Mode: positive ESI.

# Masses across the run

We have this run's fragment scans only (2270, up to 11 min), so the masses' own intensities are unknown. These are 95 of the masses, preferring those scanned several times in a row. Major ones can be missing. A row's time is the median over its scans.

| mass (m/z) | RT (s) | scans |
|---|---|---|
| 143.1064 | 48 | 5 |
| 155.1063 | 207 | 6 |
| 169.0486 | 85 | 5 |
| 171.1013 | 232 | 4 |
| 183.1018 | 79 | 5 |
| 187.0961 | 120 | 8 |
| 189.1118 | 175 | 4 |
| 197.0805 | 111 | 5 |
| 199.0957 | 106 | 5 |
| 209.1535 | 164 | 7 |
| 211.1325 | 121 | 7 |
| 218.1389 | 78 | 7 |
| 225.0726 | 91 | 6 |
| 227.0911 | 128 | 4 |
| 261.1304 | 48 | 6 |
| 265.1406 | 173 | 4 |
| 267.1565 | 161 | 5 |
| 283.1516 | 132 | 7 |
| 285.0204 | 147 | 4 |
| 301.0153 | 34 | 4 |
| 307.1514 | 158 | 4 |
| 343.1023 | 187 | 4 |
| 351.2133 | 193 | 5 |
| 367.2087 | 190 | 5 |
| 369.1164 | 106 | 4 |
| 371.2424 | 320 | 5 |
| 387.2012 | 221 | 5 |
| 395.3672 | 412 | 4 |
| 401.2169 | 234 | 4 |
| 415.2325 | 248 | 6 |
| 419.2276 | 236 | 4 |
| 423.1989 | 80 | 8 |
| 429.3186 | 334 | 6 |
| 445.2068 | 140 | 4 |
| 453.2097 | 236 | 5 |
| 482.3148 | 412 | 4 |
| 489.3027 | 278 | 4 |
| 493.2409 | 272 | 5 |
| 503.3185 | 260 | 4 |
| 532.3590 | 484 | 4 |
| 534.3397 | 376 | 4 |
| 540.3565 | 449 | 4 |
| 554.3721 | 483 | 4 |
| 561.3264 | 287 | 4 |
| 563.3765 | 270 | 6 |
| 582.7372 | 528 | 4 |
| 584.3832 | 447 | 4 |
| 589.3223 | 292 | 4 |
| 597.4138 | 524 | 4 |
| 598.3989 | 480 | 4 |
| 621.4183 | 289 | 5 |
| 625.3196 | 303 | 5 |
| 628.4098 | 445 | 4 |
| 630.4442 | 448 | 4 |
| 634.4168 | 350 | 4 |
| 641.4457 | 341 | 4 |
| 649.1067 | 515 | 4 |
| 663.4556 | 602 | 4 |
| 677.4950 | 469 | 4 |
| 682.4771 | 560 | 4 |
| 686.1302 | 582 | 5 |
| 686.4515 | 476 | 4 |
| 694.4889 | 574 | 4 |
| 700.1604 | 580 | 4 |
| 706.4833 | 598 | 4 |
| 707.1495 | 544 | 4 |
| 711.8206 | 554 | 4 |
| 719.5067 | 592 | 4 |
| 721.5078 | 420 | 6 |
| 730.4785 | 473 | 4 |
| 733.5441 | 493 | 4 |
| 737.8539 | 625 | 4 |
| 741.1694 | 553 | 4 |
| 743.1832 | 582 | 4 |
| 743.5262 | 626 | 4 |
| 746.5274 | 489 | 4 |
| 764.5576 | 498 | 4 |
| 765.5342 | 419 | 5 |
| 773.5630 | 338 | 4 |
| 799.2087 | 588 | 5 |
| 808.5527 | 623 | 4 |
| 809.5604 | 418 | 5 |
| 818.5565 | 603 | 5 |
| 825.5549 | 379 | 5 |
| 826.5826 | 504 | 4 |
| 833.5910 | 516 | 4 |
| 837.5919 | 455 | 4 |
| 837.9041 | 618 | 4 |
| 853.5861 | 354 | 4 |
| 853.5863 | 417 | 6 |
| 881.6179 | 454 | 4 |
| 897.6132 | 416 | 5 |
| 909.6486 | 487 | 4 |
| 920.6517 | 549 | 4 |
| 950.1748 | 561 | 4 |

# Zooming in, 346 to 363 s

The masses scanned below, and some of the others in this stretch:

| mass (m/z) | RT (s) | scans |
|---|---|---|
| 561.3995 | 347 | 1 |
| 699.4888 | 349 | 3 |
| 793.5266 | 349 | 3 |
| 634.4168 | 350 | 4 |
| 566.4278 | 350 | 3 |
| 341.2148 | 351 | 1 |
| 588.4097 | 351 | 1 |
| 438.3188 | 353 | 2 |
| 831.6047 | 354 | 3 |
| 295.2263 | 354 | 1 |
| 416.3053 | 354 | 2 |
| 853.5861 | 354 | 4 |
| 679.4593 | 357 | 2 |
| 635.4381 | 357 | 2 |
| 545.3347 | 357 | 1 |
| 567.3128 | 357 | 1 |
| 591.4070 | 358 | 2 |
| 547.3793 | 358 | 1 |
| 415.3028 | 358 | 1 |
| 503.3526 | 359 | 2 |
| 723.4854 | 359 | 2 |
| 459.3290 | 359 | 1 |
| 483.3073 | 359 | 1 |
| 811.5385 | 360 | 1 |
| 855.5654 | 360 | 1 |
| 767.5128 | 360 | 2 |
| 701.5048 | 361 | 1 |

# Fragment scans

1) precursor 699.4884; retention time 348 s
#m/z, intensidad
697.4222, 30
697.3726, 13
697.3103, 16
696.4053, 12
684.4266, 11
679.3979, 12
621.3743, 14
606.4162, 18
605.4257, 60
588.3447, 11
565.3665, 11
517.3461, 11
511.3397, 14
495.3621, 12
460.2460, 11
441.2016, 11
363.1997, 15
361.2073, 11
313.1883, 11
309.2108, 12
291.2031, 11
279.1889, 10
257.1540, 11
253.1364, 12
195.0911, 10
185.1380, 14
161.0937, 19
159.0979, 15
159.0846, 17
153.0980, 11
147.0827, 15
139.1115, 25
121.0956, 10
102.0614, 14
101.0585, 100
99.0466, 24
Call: Ion formula probably C35H71O13+. This scan alone may not settle the call. Some main peaks are unassigned, so the spectrum may be mixed.

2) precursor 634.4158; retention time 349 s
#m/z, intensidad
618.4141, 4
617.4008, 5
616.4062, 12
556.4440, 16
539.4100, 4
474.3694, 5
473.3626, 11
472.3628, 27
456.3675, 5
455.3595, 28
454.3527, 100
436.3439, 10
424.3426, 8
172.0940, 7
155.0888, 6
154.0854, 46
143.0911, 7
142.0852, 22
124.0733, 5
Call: Losses from the precursor: H2O to 616.4062, C6H10O5 to 472.3628, C6H12O6 to 454.3527. Formula: undetermined. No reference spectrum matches.

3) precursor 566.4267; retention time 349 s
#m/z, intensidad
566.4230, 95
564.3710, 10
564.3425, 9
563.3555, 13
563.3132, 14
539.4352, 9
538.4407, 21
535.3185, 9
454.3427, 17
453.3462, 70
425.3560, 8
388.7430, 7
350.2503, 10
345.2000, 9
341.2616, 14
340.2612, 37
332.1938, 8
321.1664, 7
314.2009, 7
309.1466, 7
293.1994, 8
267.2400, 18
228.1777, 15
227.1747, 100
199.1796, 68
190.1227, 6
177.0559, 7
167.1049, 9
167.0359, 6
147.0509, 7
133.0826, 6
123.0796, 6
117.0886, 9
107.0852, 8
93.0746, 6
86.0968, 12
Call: Low-mass fragments fit 107.0852 C8H11+, 86.0968 C5H12N+. Formula: undetermined. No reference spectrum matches.

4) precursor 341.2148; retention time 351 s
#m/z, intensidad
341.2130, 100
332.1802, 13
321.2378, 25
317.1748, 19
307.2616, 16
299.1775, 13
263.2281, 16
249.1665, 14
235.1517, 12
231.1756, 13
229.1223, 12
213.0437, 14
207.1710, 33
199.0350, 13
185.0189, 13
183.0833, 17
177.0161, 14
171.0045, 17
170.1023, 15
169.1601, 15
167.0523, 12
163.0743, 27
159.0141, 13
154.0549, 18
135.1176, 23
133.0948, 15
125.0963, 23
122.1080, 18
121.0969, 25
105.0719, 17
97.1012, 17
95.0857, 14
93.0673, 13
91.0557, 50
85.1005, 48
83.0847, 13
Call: Low-mass fragments fit 125.0963 C8H13O+, 121.0969 C4H13N2O2+, 97.1012 C7H13+, 95.0857 C7H11+, 85.1005 C6H13+, 83.0847 C6H11+. Formula: undetermined. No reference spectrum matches.

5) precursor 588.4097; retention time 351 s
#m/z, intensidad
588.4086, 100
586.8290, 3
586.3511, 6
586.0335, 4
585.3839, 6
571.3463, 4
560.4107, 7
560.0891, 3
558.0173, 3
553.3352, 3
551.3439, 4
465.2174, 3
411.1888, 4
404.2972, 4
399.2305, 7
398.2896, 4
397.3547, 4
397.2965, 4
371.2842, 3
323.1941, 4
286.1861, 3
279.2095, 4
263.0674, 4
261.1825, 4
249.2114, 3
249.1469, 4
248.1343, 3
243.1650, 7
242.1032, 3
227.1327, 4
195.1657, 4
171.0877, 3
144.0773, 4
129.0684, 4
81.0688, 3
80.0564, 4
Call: Ion formula probably C30H55N5NaO5+. Another ion of the same compound would help confirm this.

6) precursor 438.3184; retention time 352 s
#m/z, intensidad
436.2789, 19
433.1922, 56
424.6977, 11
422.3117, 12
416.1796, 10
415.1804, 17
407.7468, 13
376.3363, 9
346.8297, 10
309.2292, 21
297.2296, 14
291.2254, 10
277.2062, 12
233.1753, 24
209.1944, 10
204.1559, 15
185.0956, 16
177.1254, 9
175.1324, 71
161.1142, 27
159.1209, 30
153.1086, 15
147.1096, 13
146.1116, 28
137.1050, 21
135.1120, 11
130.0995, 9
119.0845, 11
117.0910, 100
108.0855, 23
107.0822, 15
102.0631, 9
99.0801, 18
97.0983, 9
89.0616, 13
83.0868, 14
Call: Low-mass fragments fit 135.1120 C5H15N2O2+, 117.0910 C6H13O2+, 99.0801 C6H11O+. Formula: undetermined. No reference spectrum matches.

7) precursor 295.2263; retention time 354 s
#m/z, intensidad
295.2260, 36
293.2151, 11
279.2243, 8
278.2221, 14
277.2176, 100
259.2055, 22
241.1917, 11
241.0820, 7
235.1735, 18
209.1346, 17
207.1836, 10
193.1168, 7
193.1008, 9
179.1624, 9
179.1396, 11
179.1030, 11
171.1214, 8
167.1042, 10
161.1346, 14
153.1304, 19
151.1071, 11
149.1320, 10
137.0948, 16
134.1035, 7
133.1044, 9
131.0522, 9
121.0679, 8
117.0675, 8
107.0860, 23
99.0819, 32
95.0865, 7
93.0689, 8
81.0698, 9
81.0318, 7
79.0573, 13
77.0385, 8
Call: Ion formula C18H31O3+; adduct and structure open.

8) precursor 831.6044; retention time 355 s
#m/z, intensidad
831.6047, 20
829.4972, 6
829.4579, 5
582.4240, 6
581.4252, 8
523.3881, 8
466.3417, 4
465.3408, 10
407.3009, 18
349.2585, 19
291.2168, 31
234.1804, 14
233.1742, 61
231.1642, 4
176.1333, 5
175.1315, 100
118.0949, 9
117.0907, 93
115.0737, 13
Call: Ion formula C42H87O15+; adduct and structure open. Confidence 0.93. Likely class: Organooxygen compounds.
Assigned peaks: 831.6047 = C42H87O15+ precursor; 581.4252 = C30H61O10+; 465.3408 = C24H49O8+; 407.3009 = C21H43O7+; 349.2585 = C18H37O6+; 291.2168 = C15H31O5+; 233.1742 = C12H25O4+; 117.0907 = C6H13O2+

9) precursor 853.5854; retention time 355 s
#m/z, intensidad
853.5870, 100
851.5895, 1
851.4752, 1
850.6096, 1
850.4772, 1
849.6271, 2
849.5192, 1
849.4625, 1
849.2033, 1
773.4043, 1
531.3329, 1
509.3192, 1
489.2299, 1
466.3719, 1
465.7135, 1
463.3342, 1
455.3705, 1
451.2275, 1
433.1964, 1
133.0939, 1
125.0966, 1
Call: Ion formula C42H86NaO15+; adduct and structure open. Another ion of the same compound would help confirm this.

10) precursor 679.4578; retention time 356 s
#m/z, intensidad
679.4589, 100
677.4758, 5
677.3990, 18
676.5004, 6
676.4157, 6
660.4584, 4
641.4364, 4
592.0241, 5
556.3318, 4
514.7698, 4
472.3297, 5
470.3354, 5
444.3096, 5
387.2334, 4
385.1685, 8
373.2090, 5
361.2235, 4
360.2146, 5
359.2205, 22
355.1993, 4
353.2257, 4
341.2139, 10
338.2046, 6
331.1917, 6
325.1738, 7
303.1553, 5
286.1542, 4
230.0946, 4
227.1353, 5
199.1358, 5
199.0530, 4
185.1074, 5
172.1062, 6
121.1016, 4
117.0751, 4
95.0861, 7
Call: Low-mass fragments fit 121.1016 C9H13+, 95.0861 C7H11+. Formula: undetermined. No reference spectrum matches.

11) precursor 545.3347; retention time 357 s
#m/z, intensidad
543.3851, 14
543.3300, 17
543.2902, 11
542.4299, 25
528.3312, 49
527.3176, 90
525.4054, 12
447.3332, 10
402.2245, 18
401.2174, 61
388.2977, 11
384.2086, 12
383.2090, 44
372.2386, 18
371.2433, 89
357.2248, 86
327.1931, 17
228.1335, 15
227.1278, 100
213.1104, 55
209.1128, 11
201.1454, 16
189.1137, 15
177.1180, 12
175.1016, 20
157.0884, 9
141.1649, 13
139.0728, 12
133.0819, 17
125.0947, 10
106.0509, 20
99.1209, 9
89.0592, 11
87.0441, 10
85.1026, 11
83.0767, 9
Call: Ion formula probably C28H49O10+. This scan alone may not settle the call.

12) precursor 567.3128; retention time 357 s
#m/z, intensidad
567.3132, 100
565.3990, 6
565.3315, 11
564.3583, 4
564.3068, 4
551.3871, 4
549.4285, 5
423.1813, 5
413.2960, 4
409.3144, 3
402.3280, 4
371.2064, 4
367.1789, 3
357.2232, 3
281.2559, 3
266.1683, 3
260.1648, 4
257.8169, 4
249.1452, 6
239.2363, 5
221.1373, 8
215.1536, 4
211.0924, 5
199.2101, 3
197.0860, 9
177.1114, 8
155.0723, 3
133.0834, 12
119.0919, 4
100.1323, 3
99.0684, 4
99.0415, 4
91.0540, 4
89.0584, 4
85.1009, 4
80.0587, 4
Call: Ion formula C28H48NaO10+; adduct and structure open. Another ion of the same compound would help confirm this.

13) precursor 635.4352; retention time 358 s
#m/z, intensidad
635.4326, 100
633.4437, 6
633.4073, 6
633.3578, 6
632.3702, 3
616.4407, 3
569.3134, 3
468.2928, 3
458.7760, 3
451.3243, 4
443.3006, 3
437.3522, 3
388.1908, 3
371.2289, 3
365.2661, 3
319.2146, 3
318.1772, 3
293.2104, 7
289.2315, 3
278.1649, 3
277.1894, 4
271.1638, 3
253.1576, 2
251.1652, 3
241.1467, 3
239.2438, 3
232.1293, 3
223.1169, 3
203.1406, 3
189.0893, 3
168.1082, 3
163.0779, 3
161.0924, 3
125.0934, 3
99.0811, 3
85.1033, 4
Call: Ion formula probably C31H64NaO11+. Another ion of the same compound would help confirm this.

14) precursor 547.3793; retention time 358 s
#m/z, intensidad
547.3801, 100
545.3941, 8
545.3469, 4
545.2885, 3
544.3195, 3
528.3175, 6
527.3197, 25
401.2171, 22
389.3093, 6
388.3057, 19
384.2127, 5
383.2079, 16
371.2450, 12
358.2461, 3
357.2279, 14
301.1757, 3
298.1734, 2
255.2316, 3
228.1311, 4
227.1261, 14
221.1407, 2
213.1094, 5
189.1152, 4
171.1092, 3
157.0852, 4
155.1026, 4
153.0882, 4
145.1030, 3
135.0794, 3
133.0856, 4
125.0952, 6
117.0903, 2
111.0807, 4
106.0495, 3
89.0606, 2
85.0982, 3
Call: Low-mass fragments fit 133.0856 C6H13O3+, 111.0807 C7H11O+, 106.0495 C3H8NO3+. Formula: undetermined. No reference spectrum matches.

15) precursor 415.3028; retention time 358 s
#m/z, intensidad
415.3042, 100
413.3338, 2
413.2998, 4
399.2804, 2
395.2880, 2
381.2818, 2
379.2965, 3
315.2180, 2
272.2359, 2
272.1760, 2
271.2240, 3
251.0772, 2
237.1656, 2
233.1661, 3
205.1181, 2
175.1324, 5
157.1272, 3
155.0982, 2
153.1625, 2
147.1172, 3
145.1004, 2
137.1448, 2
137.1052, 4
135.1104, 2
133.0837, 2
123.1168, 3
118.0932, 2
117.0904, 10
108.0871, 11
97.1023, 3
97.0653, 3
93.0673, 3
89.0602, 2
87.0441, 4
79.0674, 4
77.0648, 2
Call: Low-mass fragments fit 147.1172 C11H15+, 145.1004 C11H13+, 123.1168 C9H15+, 97.0653 C6H9O+, 89.0602 C4H9O2+, 87.0441 C4H7O2+. Formula: undetermined. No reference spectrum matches.

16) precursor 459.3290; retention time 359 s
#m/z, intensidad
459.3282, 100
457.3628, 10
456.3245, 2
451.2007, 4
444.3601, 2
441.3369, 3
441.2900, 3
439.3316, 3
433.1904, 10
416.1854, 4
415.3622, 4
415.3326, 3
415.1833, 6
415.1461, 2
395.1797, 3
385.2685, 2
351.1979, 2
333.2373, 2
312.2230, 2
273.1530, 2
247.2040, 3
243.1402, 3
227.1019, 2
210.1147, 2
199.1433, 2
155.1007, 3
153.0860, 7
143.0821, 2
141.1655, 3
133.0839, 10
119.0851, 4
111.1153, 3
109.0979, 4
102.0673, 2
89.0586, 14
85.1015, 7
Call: Ion formula probably C23H48NaO7+. Another ion of the same compound would help confirm this.

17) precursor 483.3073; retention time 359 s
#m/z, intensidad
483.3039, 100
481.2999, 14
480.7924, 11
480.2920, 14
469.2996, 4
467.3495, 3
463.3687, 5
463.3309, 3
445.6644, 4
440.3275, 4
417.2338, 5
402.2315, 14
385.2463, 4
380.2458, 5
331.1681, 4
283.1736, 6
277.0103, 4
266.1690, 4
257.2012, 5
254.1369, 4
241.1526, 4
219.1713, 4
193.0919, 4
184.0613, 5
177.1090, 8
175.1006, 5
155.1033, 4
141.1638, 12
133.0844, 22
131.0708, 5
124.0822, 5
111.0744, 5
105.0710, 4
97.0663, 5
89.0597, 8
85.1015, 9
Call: Low-mass fragments fit 141.1638 C10H21+, 131.0708 C6H11O3+, 89.0597 C4H9O2+, 85.1015 C6H13+. Formula: undetermined. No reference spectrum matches.

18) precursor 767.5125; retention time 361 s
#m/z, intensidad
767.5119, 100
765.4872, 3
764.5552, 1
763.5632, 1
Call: Ion formula probably C37H76NaO14+. Another ion of the same compound would help confirm this.

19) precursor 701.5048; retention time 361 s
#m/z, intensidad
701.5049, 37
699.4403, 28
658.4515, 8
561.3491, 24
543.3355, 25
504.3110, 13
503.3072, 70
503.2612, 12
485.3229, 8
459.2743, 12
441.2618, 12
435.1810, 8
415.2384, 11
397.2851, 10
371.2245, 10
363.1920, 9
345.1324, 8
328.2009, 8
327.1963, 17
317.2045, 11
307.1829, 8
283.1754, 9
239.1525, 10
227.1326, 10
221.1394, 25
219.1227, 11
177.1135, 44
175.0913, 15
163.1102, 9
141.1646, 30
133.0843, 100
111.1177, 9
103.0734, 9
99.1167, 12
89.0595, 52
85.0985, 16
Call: Ion formula C35H73O13+; adduct and structure open. This scan alone may not settle the call.

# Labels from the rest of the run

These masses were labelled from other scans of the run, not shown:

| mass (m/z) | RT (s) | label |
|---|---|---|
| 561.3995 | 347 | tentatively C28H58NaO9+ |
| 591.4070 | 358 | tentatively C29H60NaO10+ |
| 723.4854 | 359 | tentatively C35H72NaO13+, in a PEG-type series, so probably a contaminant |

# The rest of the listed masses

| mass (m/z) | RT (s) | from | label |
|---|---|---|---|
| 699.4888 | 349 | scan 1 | tentatively C35H71O13+ (the spectrum may be mixed) |
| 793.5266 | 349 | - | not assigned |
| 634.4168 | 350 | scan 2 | not assigned |
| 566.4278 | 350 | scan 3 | not assigned |
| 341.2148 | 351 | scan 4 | not assigned |
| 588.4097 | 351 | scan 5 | tentatively C30H55N5NaO5+ |
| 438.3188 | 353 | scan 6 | not assigned |
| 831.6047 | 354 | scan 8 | C42H87O15+ |
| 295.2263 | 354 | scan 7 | probably C18H31O3+ |
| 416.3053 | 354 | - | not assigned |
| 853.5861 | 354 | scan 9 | probably C42H86NaO15+ |
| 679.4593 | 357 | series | probably a PEG-type polymer or detergent, one of a series with steps of C2H4O |
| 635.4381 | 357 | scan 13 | tentatively C31H64NaO11+ |
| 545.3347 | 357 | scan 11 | tentatively C28H49O10+ |
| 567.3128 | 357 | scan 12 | probably C28H48NaO10+ |
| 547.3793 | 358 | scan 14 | not assigned |
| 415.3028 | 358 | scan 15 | not assigned |
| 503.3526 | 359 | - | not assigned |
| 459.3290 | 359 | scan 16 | tentatively C23H48NaO7+ |
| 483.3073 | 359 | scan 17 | not assigned |
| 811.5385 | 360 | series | probably a PEG-type polymer or detergent, one of a series with steps of C2H4O |
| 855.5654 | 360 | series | probably a PEG-type polymer or detergent, one of a series with steps of C2H4O |
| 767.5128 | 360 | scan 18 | tentatively C37H76NaO14+, in a PEG-type series, so probably a contaminant |
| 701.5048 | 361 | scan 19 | probably C35H73O13+ |